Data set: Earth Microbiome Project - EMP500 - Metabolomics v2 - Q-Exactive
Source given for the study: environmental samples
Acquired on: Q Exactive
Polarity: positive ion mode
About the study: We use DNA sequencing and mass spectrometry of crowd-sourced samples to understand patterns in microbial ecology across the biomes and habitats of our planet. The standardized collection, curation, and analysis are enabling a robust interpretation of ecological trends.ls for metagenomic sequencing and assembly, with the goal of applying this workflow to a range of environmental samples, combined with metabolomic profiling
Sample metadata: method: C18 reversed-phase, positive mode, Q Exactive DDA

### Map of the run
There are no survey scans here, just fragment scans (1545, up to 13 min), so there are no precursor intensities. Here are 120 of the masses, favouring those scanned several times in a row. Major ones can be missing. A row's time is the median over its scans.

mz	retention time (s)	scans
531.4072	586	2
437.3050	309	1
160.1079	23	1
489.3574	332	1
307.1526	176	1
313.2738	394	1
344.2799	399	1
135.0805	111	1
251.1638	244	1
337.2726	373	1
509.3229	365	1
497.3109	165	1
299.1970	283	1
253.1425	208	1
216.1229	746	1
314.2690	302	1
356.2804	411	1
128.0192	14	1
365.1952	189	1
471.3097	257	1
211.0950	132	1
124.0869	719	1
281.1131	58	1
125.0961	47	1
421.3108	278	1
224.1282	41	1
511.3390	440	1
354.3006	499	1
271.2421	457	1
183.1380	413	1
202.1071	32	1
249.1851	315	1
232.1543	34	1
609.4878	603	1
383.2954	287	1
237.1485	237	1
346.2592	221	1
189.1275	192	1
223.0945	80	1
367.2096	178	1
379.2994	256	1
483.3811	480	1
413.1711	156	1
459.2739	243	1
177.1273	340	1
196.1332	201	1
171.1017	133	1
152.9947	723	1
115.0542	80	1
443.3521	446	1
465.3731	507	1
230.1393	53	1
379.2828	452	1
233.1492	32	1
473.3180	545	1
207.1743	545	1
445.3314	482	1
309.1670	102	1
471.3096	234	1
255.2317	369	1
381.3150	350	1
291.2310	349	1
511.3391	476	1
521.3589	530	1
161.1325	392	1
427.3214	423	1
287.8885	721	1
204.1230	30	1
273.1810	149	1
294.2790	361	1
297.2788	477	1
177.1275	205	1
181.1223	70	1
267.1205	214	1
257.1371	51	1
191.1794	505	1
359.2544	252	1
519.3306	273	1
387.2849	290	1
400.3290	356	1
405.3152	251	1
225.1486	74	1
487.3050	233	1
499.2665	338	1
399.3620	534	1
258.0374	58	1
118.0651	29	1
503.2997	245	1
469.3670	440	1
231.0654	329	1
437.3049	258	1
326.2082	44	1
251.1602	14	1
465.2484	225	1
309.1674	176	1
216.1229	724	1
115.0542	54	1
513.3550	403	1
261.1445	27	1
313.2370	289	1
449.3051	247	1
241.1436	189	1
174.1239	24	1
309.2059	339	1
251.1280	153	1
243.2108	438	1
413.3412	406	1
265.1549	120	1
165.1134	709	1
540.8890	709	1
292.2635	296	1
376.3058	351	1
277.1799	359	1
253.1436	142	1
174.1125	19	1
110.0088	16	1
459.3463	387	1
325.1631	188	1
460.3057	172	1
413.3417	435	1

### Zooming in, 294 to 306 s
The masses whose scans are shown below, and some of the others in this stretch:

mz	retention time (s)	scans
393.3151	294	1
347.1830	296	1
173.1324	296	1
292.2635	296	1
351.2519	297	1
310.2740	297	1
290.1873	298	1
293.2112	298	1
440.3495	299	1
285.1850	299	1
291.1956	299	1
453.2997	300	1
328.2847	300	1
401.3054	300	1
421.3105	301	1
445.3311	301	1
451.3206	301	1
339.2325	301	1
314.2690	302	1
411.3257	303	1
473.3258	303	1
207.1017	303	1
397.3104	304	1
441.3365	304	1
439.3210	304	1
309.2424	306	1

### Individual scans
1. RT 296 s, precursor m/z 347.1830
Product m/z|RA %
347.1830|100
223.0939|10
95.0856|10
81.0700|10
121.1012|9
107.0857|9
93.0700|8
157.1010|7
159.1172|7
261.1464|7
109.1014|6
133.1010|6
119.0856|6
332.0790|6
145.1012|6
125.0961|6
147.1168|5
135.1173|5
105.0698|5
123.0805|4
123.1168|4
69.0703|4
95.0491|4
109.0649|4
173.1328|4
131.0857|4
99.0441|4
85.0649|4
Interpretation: Best ion formula, uncertain: C18H28NaO5+. Estimated probability 0.53.
Peak formulas, by exact mass:
69.0703 = C5H9+
81.0700 = C6H9+
85.0649 = C5H9O+
93.0700 = C7H9+
95.0491 = C6H7O+
95.0856 = C7H11+
99.0441 = C5H7O2+
105.0698 = C8H9+
107.0857 = C8H11+
109.0649 = C7H9O+
109.1014 = C8H13+
119.0856 = C9H11+
123.0805 = C8H11O+
125.0961 = C8H13O+
157.1010 = C12H13+
223.0939 = C10H16NaO4+ loss of C8H12O
261.1464 = C14H22NaO3+ loss of C4H6O2
347.1830 = precursor

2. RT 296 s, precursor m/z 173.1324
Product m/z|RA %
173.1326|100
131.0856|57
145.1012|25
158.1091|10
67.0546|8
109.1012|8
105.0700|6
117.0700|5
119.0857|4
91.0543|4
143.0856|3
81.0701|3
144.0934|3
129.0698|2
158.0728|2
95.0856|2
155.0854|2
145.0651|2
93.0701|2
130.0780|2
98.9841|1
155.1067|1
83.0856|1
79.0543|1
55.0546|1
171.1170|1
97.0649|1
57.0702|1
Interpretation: The ion is C13H17+. Estimated probability 1.00.
Peak formulas, by exact mass:
67.0546 = C5H7+ loss of C8H10
81.0701 = C6H9+ loss of C7H8
91.0543 = C7H7+ loss of C6H10
105.0700 = C8H9+ loss of C5H8
109.1012 = C8H13+ loss of C5H4
117.0700 = C9H9+ loss of C4H8
119.0857 = C9H11+ loss of C4H6
129.0698 = C10H9+ loss of C3H8
143.0856 = C11H11+ loss of C2H6
158.1091 = C12H14+•

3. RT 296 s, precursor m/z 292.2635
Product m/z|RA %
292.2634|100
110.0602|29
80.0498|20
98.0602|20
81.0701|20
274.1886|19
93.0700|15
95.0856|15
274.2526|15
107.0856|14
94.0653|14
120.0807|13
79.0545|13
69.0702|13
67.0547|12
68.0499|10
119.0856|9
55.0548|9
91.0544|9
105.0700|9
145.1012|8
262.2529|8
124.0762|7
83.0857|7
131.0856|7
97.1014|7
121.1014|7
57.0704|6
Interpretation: Best ion formula, uncertain: C19H34NO+. Estimated probability 0.89.
Peak formulas, by exact mass:
55.0548 = C4H7+
57.0704 = C4H9+
67.0547 = C5H7+
68.0499 = C4H6N+
69.0702 = C5H9+
79.0545 = C6H7+
80.0498 = C5H6N+
81.0701 = C6H9+
83.0857 = C6H11+
91.0544 = C7H7+
93.0700 = C7H9+ loss of C12H25NO
94.0653 = C6H8N+ loss of C13H26O
95.0856 = C7H11+ loss of C12H23NO
97.1014 = C7H13+ loss of C12H21NO
98.0602 = C5H8NO+ loss of C14H26
105.0700 = C8H9+ loss of C11H25NO
107.0856 = C8H11+ loss of C11H23NO
110.0602 = C6H8NO+ loss of C13H26
119.0856 = C9H11+ loss of C10H23NO
120.0807 = C8H10N+ loss of C11H24O
124.0762 = C7H10NO+ loss of C12H24
262.2529 = C18H32N+ loss of CH2O
274.2526 = C19H32N+ loss of H2O
292.2634 = precursor

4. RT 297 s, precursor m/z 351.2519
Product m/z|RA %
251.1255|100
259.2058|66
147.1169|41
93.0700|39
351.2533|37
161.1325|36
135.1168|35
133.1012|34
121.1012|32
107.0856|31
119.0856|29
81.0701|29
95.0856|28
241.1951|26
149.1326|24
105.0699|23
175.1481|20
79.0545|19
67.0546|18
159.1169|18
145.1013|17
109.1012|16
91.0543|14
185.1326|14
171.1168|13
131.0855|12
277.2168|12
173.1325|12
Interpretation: The ion is C21H35O4+. Estimated probability 1.00.
Peak formulas, by exact mass:
67.0546 = C5H7+
79.0545 = C6H7+
81.0701 = C6H9+
91.0543 = C7H7+
93.0700 = C7H9+
95.0856 = C7H11+
105.0699 = C8H9+
107.0856 = C8H11+
109.1012 = C8H13+
119.0856 = C9H11+
171.1168 = C13H15+
175.1481 = C13H19+ loss of C8H16O4
185.1326 = C14H17+
241.1951 = C18H25+
259.2058 = C18H27O+ loss of C3H8O3
277.2168 = C18H29O2+ loss of C3H6O2
351.2533 = precursor

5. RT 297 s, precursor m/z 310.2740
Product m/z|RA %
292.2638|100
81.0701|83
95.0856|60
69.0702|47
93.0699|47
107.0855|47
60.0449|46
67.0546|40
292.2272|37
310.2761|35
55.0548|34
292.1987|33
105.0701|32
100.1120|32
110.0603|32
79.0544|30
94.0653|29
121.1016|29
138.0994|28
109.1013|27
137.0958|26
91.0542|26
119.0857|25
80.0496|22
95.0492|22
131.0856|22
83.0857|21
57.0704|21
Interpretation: The ion is C19H36NO2+. Estimated probability 0.97.
Peak formulas, by exact mass:
55.0548 = C4H7+
57.0704 = C4H9+
60.0449 = C2H6NO+
67.0546 = C5H7+
69.0702 = C5H9+
79.0544 = C6H7+
80.0496 = C5H6N+
81.0701 = C6H9+
83.0857 = C6H11+
91.0542 = C7H7+
93.0699 = C7H9+
94.0653 = C6H8N+
95.0492 = C6H7O+
95.0856 = C7H11+
100.1120 = C6H14N+
105.0701 = C8H9+
107.0855 = C8H11+
109.1013 = C8H13+
110.0603 = C6H8NO+
119.0857 = C9H11+
137.0958 = C9H13O+ loss of C10H23NO
292.2638 = C19H34NO+ loss of H2O
310.2761 = precursor

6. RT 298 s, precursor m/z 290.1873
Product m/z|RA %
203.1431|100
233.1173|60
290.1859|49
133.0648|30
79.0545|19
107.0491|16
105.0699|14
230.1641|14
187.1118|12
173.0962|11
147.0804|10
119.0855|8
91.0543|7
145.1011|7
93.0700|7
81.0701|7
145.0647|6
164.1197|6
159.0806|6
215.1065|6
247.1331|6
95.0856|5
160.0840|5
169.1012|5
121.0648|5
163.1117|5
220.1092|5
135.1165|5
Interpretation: Low-mass fragments fit 169.1012 C13H13+, 163.1117 C11H15O+, 121.0648 C8H9O+, 119.0855 C9H11+, 107.0491 C7H7O+, 105.0699 C8H9+, 95.0856 C7H11+, 93.0700 C7H9+, 91.0543 C7H7+, 81.0701 C6H9+, 79.0545 C6H7+. Candidate ion formulas, none certain: C14H29NO3P+, score 0.22.

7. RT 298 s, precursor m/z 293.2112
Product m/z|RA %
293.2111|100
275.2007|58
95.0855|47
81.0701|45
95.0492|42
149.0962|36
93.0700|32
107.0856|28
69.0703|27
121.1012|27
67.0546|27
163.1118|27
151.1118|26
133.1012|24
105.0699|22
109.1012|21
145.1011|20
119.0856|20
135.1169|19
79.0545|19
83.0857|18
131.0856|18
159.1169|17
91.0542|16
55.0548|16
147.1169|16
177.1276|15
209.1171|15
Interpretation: The ion is C18H29O3+. Estimated probability 1.00.
Peak formulas, by exact mass:
55.0548 = C4H7+
67.0546 = C5H7+
69.0703 = C5H9+
79.0545 = C6H7+
81.0701 = C6H9+
83.0857 = C6H11+
91.0542 = C7H7+
93.0700 = C7H9+
95.0492 = C6H7O+ loss of C12H22O2
95.0855 = C7H11+ loss of C11H18O3
105.0699 = C8H9+ loss of C10H20O3
107.0856 = C8H11+ loss of C10H18O3
109.1012 = C8H13+ loss of C10H16O3
119.0856 = C9H11+ loss of C9H18O3
149.0962 = C10H13O+ loss of C8H16O2
151.1118 = C10H15O+ loss of C8H14O2
163.1118 = C11H15O+ loss of C7H14O2
177.1276 = C12H17O+ loss of C6H12O2
209.1171 = C12H17O3+ loss of C6H12
275.2007 = C18H27O2+ loss of H2O
293.2111 = precursor

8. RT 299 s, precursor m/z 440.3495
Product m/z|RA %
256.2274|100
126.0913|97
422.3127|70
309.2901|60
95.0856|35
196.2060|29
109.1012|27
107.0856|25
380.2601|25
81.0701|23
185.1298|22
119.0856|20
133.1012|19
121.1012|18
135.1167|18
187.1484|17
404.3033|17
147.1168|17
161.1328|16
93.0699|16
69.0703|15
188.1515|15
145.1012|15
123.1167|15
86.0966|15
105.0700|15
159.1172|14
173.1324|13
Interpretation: Low-mass fragments fit 126.0913 C7H12NO+, 119.0856 C9H11+, 109.1012 C8H13+, 107.0856 C8H11+, 105.0700 C8H9+, 95.0856 C7H11+, 93.0699 C7H9+, 86.0966 C5H12N+, 81.0701 C6H9+, 69.0703 C5H9+.

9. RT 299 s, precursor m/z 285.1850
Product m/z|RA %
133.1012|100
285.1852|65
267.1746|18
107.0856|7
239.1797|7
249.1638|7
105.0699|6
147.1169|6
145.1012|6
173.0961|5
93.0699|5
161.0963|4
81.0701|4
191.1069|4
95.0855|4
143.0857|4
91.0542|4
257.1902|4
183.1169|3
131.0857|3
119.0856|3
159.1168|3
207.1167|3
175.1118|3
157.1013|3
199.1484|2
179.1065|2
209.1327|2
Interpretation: The ion is C19H25O2+. Estimated probability 1.00.
Peak formulas, by exact mass:
81.0701 = C6H9+
93.0699 = C7H9+ loss of C12H16O2
105.0699 = C8H9+ loss of C11H16O2
107.0856 = C8H11+ loss of C11H14O2
161.0963 = C11H13O+ loss of C8H12O
173.0961 = C12H13O+ loss of C7H12O
191.1069 = C12H15O2+ loss of C7H10
239.1797 = C18H23+ loss of CH2O2
249.1638 = C19H21+ loss of 2 H2O
267.1746 = C19H23O+ loss of H2O
285.1852 = precursor

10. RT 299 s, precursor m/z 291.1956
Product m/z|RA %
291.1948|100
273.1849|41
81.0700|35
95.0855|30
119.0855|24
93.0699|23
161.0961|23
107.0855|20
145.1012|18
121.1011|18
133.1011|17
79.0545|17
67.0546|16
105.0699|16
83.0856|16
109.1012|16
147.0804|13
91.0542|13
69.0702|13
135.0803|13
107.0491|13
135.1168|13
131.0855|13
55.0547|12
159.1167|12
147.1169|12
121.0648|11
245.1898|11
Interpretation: The ion is C18H27O3+. Estimated probability 1.00.
Peak formulas, by exact mass:
55.0547 = C4H7+
67.0546 = C5H7+
69.0702 = C5H9+
79.0545 = C6H7+
81.0700 = C6H9+
83.0856 = C6H11+
91.0542 = C7H7+
93.0699 = C7H9+ loss of C11H18O3
95.0855 = C7H11+ loss of C11H16O3
105.0699 = C8H9+ loss of C10H18O3
107.0491 = C7H7O+ loss of C11H20O2
107.0855 = C8H11+ loss of C10H16O3
109.1012 = C8H13+ loss of C10H14O3
119.0855 = C9H11+ loss of C9H16O3
121.0648 = C8H9O+ loss of C10H18O2
135.0803 = C9H11O+ loss of C9H16O2
147.0804 = C10H11O+ loss of C8H16O2
161.0961 = C11H13O+ loss of C7H14O2
245.1898 = C17H25O+ loss of CH2O2
273.1849 = C18H25O2+ loss of H2O
291.1948 = precursor

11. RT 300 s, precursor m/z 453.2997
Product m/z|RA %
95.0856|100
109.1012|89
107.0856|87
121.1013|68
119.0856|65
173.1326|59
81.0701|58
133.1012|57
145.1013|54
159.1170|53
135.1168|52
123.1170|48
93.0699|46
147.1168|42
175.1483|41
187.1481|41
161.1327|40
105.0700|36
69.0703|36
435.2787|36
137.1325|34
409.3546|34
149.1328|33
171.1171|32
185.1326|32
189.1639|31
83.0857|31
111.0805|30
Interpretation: Level 3: related to the [M+H]+ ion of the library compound, CC1(C(=O)O)CCC2(C)CCC3(C)C(=C2C1)CC(=O)C1C2(C)CCC(=O)C(C)(C)C2CCC13C, with -CH4 (-16.0313 Da). So [M+H]+ of C29H40O4. The scaffold is a hypothesis.
Peak formulas, by exact mass:
69.0703 = C5H9+
81.0701 = C6H9+
93.0699 = C7H9+
95.0856 = C7H11+
105.0700 = C8H9+
107.0856 = C8H11+
109.1012 = C8H13+
119.0856 = C9H11+
171.1171 = C13H15+
175.1483 = C13H19+
187.1481 = C14H19+
189.1639 = C14H21+

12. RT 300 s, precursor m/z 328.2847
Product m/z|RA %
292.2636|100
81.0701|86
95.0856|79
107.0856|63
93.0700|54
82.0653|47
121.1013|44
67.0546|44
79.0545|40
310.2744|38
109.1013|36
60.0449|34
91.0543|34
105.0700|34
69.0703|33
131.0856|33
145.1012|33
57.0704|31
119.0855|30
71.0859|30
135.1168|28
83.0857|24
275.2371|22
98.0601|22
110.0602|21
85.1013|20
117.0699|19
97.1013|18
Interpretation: Likely formula C19H37NO3 ([M+H]+, ion C19H38NO3+). Estimated probability 0.89.
Peak formulas, by exact mass:
57.0704 = C4H9+
60.0449 = C2H6NO+
67.0546 = C5H7+
69.0703 = C5H9+
71.0859 = C5H11+
79.0545 = C6H7+
81.0701 = C6H9+
82.0653 = C5H8N+
83.0857 = C6H11+
85.1013 = C6H13+
91.0543 = C7H7+
93.0700 = C7H9+
95.0856 = C7H11+
97.1013 = C7H13+
98.0601 = C5H8NO+
105.0700 = C8H9+
107.0856 = C8H11+
109.1013 = C8H13+
110.0602 = C6H8NO+
117.0699 = C9H9+
119.0855 = C9H11+
275.2371 = C19H31O+ loss of 2 H2O + NH3
292.2636 = C19H34NO+ loss of 2 H2O
310.2744 = C19H36NO2+ loss of H2O

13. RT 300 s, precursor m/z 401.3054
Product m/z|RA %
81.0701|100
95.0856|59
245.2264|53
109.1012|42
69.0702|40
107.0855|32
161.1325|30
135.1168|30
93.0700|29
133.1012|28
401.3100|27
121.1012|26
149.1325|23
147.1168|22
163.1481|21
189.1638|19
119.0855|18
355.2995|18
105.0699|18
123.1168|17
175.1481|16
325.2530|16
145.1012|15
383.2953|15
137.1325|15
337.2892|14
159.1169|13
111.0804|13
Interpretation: The ion is C26H41O3+. Estimated probability 0.99.
Peak formulas, by exact mass:
69.0702 = C5H9+
81.0701 = C6H9+
93.0700 = C7H9+
95.0856 = C7H11+
105.0699 = C8H9+
107.0855 = C8H11+
109.1012 = C8H13+
111.0804 = C7H11O+
119.0855 = C9H11+
137.1325 = C10H17+
163.1481 = C12H19+
175.1481 = C13H19+
189.1638 = C14H21+
245.2264 = C18H29+ loss of C8H12O3
325.2530 = C23H33O+ loss of C3H8O2
337.2892 = C25H37+ loss of CH2O2 + H2O
355.2995 = C25H39O+ loss of CH2O2
383.2953 = C26H39O2+ loss of H2O

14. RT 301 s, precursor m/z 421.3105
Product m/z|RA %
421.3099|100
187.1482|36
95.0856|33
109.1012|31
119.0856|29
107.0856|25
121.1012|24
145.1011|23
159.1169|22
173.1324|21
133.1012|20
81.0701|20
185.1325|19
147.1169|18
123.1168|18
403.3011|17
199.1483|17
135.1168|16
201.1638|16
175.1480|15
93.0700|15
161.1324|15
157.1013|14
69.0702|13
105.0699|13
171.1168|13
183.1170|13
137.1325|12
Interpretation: The ion is C29H41O2+. Estimated probability 1.00.
Peak formulas, by exact mass:
69.0702 = C5H9+
81.0701 = C6H9+
93.0700 = C7H9+
95.0856 = C7H11+
105.0699 = C8H9+
107.0856 = C8H11+
109.1012 = C8H13+
119.0856 = C9H11+
137.1325 = C10H17+
157.1013 = C12H13+
171.1168 = C13H15+
175.1480 = C13H19+
183.1170 = C14H15+
185.1325 = C14H17+
187.1482 = C14H19+
199.1483 = C15H19+
201.1638 = C15H21+
421.3099 = precursor

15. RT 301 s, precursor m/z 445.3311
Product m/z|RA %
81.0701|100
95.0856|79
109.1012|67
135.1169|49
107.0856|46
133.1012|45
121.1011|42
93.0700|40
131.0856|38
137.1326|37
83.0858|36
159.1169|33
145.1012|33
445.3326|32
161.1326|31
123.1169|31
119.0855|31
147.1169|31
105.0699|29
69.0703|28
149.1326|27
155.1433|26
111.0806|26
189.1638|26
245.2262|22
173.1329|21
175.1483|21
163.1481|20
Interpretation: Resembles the [M+H-H2O]+ spectrum of Deoxycholic acid (CC(CCC(=O)O)C1CCC2C3CCC4CC(O)CCC4(C)C3CC(O)C12C, m/z 375.2894); the precursor differs by +C4H6O. Ion formula C28H45O4+. Treat the relationship as a lead only.
Peak formulas, by exact mass:
69.0703 = C5H9+
81.0701 = C6H9+
83.0858 = C6H11+
93.0700 = C7H9+
95.0856 = C7H11+
105.0699 = C8H9+
107.0856 = C8H11+
109.1012 = C8H13+
119.0855 = C9H11+
163.1481 = C12H19+
175.1483 = C13H19+
189.1638 = C14H21+
445.3326 = precursor

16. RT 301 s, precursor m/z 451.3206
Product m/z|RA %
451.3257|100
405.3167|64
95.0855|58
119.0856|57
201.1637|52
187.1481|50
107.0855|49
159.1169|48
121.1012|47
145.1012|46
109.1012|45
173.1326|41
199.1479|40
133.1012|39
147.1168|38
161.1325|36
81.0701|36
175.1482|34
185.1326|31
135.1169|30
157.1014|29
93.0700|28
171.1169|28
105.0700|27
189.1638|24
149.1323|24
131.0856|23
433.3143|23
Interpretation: Low-mass fragments fit 171.1169 C13H15+, 157.1014 C12H13+, 119.0856 C9H11+, 109.1012 C8H13+, 107.0855 C8H11+, 105.0700 C8H9+, 95.0855 C7H11+, 93.0700 C7H9+, 81.0701 C6H9+.

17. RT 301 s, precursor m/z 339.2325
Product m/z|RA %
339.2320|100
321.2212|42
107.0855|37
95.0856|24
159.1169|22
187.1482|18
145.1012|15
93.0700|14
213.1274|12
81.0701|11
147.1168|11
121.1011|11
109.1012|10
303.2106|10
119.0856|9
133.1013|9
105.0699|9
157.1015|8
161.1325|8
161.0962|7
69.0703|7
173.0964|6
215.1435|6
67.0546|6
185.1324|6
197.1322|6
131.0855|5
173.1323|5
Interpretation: Best ion formula, uncertain: C23H31O2+. Estimated probability 0.83.
Possible structures (probability):
Rostafuroxin, CC12CCC(O)CC1CCC1C2CCC2(C)C(O)(c3ccoc3)CCC12O as [M+H-2H2O]+: 0.08
Digitoxigenin, CC12CCC(O)CC1CCC1C2CCC2(C)C(C3=CC(=O)OC3)CCC12O as [M+H-2H2O]+: 0.05
beta-Anhydroepidigitoxigenin, CC12CCC3C(CCC4CC(O)CCC43C)C1=CCC2C1=CC(=O)OC1 as [M+H-H2O]+: 0.04
other: 0.83
Peak formulas, by exact mass:
67.0546 = C5H7+
69.0703 = C5H9+
81.0701 = C6H9+
93.0700 = C7H9+
95.0856 = C7H11+
105.0699 = C8H9+
107.0855 = C8H11+
109.1012 = C8H13+
119.0856 = C9H11+
157.1015 = C12H13+ loss of C11H18O2
161.0962 = C11H13O+ loss of C12H18O
173.0964 = C12H13O+ loss of C11H18O
185.1324 = C14H17+ loss of C9H14O2
187.1482 = C14H19+ loss of C9H12O2
197.1322 = C15H17+ loss of C8H14O2
213.1274 = C15H17O+ loss of C8H14O
215.1435 = C15H19O+ loss of C8H12O
303.2106 = C23H27+ loss of 2 H2O
321.2212 = C23H29O+ loss of H2O
339.2320 = precursor

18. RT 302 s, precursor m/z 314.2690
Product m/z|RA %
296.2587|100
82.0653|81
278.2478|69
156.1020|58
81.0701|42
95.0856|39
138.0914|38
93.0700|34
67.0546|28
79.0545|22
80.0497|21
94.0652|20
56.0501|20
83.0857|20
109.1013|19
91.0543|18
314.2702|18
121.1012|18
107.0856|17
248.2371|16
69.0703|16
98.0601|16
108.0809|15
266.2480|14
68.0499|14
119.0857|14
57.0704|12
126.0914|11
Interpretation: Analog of SPB 17:1;O2; mass difference +27.9949, +CO. So [M+H]+ of C18H35NO3. Treat the relationship as a lead only.
Peak formulas, by exact mass:
56.0501 = C3H6N+
57.0704 = C4H9+
67.0546 = C5H7+
68.0499 = C4H6N+
69.0703 = C5H9+
79.0545 = C6H7+
81.0701 = C6H9+
82.0653 = C5H8N+
83.0857 = C6H11+
91.0543 = C7H7+
93.0700 = C7H9+
95.0856 = C7H11+
98.0601 = C5H8NO+
107.0856 = C8H11+
109.1013 = C8H13+
138.0914 = C8H12NO+
248.2371 = C17H30N+
266.2480 = C17H32NO+ loss of CH4O2
278.2478 = C18H32NO+ loss of 2 H2O
296.2587 = C18H34NO2+ loss of H2O
314.2702 = precursor

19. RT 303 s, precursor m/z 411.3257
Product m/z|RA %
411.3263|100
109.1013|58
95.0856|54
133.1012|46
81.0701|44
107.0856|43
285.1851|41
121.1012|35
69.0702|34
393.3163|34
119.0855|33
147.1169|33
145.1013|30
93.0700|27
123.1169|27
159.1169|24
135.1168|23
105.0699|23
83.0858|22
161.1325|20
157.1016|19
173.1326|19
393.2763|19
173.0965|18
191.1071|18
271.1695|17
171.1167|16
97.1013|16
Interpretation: The ion is C28H43O2+. Estimated probability 1.00.
Peak formulas, by exact mass:
69.0702 = C5H9+
81.0701 = C6H9+
83.0858 = C6H11+
93.0700 = C7H9+
95.0856 = C7H11+
97.1013 = C7H13+
105.0699 = C8H9+
107.0856 = C8H11+
109.1013 = C8H13+
119.0855 = C9H11+
157.1016 = C12H13+
171.1167 = C13H15+
173.0965 = C12H13O+
191.1071 = C12H15O2+
271.1695 = C18H23O2+ loss of C10H20
285.1851 = C19H25O2+ loss of C9H18
393.3163 = C28H41O+ loss of H2O
411.3263 = precursor

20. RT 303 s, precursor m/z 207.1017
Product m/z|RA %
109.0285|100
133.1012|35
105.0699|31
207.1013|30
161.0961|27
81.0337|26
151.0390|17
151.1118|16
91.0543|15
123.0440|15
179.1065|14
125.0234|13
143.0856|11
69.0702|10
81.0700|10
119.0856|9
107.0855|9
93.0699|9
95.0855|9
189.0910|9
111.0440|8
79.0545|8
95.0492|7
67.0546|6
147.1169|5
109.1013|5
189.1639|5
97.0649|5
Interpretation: The ion is C12H15O3+. Estimated probability 1.00.
Peak formulas, by exact mass:
67.0546 = C5H7+ loss of C7H8O3
69.0702 = C5H9+ loss of C7H6O3
79.0545 = C6H7+ loss of C6H8O3
81.0337 = C5H5O+ loss of C7H10O2
81.0700 = C6H9+ loss of C6H6O3
91.0543 = C7H7+ loss of C5H8O3
93.0699 = C7H9+ loss of C5H6O3
95.0492 = C6H7O+ loss of C6H8O2
95.0855 = C7H11+ loss of C5H4O3
97.0649 = C6H9O+ loss of C6H6O2
105.0699 = C8H9+ loss of C4H6O3
107.0855 = C8H11+ loss of C4H4O3
109.0285 = C6H5O2+ loss of C6H10O
109.1013 = C8H13+ loss of C4H2O3
111.0440 = C6H7O2+ loss of C6H8O
119.0856 = C9H11+ loss of C3H4O3
123.0440 = C7H7O2+ loss of C5H8O
125.0234 = C6H5O3+ loss of C6H10
143.0856 = C11H11+ loss of CH2O2 + H2O
151.0390 = C8H7O3+ loss of C4H8
151.1118 = C10H15O+ loss of C2O2
161.0961 = C11H13O+ loss of CH2O2
179.1065 = C11H15O2+ loss of CO
189.0910 = C12H13O2+ loss of H2O
207.1013 = precursor

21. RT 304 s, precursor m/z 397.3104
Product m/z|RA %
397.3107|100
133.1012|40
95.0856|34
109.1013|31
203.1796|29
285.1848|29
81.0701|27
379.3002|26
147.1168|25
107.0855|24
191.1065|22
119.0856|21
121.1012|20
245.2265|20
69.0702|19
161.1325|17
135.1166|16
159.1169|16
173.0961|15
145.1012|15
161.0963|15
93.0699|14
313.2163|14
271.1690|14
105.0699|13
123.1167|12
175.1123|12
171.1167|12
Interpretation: The ion is C27H41O2+. Estimated probability 0.99. Class: Steroids and steroid derivatives.
Peak formulas, by exact mass:
69.0702 = C5H9+
81.0701 = C6H9+
93.0699 = C7H9+
95.0856 = C7H11+
105.0699 = C8H9+
107.0855 = C8H11+
109.1013 = C8H13+
119.0856 = C9H11+
161.0963 = C11H13O+
171.1167 = C13H15+
173.0961 = C12H13O+
175.1123 = C12H15O+
191.1065 = C12H15O2+
203.1796 = C15H23+ loss of C12H18O2
245.2265 = C18H29+ loss of C9H12O2
271.1690 = C18H23O2+ loss of C9H18
285.1848 = C19H25O2+ loss of C8H16
313.2163 = C21H29O2+ loss of C6H12
379.3002 = C27H39O+ loss of H2O
397.3107 = precursor

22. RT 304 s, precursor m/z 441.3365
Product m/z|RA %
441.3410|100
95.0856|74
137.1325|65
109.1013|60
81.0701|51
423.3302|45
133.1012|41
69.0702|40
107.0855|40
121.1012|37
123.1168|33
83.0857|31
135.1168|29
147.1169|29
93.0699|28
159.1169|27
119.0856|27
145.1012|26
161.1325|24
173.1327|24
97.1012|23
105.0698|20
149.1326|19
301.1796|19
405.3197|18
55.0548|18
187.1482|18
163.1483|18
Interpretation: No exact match. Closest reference: enoxolone, CC1(C(=O)O)CCC2(C)CCC3(C)C(=CC(=O)C4C5(C)CCC(O)C(C)(C)C5CCC43C)C2C1 ([M+H-H2O]+ 453.3363), shifted by -12.0000 (-C). Ion formula C29H45O3+. The formula is firmer than the structure.
Peak formulas, by exact mass:
55.0548 = C4H7+
69.0702 = C5H9+
81.0701 = C6H9+
83.0857 = C6H11+
93.0699 = C7H9+
95.0856 = C7H11+
97.1012 = C7H13+
105.0698 = C8H9+
107.0855 = C8H11+
109.1013 = C8H13+
119.0856 = C9H11+
137.1325 = C10H17+
163.1483 = C12H19+
187.1482 = C14H19+
441.3410 = precursor

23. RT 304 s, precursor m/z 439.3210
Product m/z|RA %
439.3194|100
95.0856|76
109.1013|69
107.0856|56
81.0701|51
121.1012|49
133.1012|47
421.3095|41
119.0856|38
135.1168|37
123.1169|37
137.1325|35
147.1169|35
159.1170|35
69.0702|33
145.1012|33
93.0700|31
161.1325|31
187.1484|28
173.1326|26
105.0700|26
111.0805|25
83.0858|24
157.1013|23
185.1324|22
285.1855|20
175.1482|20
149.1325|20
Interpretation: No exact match. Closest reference: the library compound, CC(=CCCC(C)C1CCC2(C)C3=CCC4C(C)(C)C(=O)CCC4(C)C3CCC12C)C(=O)O ([M+H]+ 455.3520), shifted by -16.0313 (-CH4). So [M+H]+ of C29H42O3. Treat the relationship as a lead only.
Peak formulas, by exact mass:
69.0702 = C5H9+
81.0701 = C6H9+
83.0858 = C6H11+
93.0700 = C7H9+
95.0856 = C7H11+
105.0700 = C8H9+
107.0856 = C8H11+
109.1013 = C8H13+
111.0805 = C7H11O+
119.0856 = C9H11+
137.1325 = C10H17+
157.1013 = C12H13+
175.1482 = C13H19+
185.1324 = C14H17+
187.1484 = C14H19+
421.3095 = C29H41O2+ loss of H2O
439.3194 = precursor

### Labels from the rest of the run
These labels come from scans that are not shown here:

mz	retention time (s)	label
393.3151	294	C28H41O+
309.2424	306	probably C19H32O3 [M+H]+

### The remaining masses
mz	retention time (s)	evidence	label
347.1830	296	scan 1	tentatively C18H28NaO5+
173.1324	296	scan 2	C13H17+
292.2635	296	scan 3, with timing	probably [M+H-2H2O]+ of the molecule that gives 328.2847 (C19H37NO3)
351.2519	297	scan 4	C21H35O4+
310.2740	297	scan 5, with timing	probably [M+H-H2O]+ of the molecule that gives 328.2847 (C19H37NO3)
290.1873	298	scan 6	unassigned
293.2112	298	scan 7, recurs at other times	C18H29O3+ (perhaps background, or a peak's tail)
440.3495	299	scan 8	unassigned
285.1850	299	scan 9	C19H25O2+
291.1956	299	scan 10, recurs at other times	C18H27O3+ (perhaps background, or a peak's tail)
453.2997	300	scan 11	probably C29H40O4 [M+H]+
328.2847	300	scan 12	probably C19H37NO3 [M+H]+
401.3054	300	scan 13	C26H41O3+
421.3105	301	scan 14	C29H41O2+
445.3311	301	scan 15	C28H45O4+
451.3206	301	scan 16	unassigned
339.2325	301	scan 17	tentatively C23H31O2+
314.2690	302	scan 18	probably C18H35NO3 [M+H]+
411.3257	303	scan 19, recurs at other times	C28H43O2+ (perhaps background, or a peak's tail)
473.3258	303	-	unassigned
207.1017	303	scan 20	C12H15O3+
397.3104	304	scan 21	C27H41O2+
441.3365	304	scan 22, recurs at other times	C29H45O3+ (perhaps background, or a peak's tail)
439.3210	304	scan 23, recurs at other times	probably C29H42O3 [M+H]+ (perhaps background, or a peak's tail)

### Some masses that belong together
- At 300 s, 3 masses probably come from one molecule, C19H37NO3: 328.2847 [M+H]+, 310.2740 [M+H-H2O]+ and 292.2635 [M+H-2H2O]+.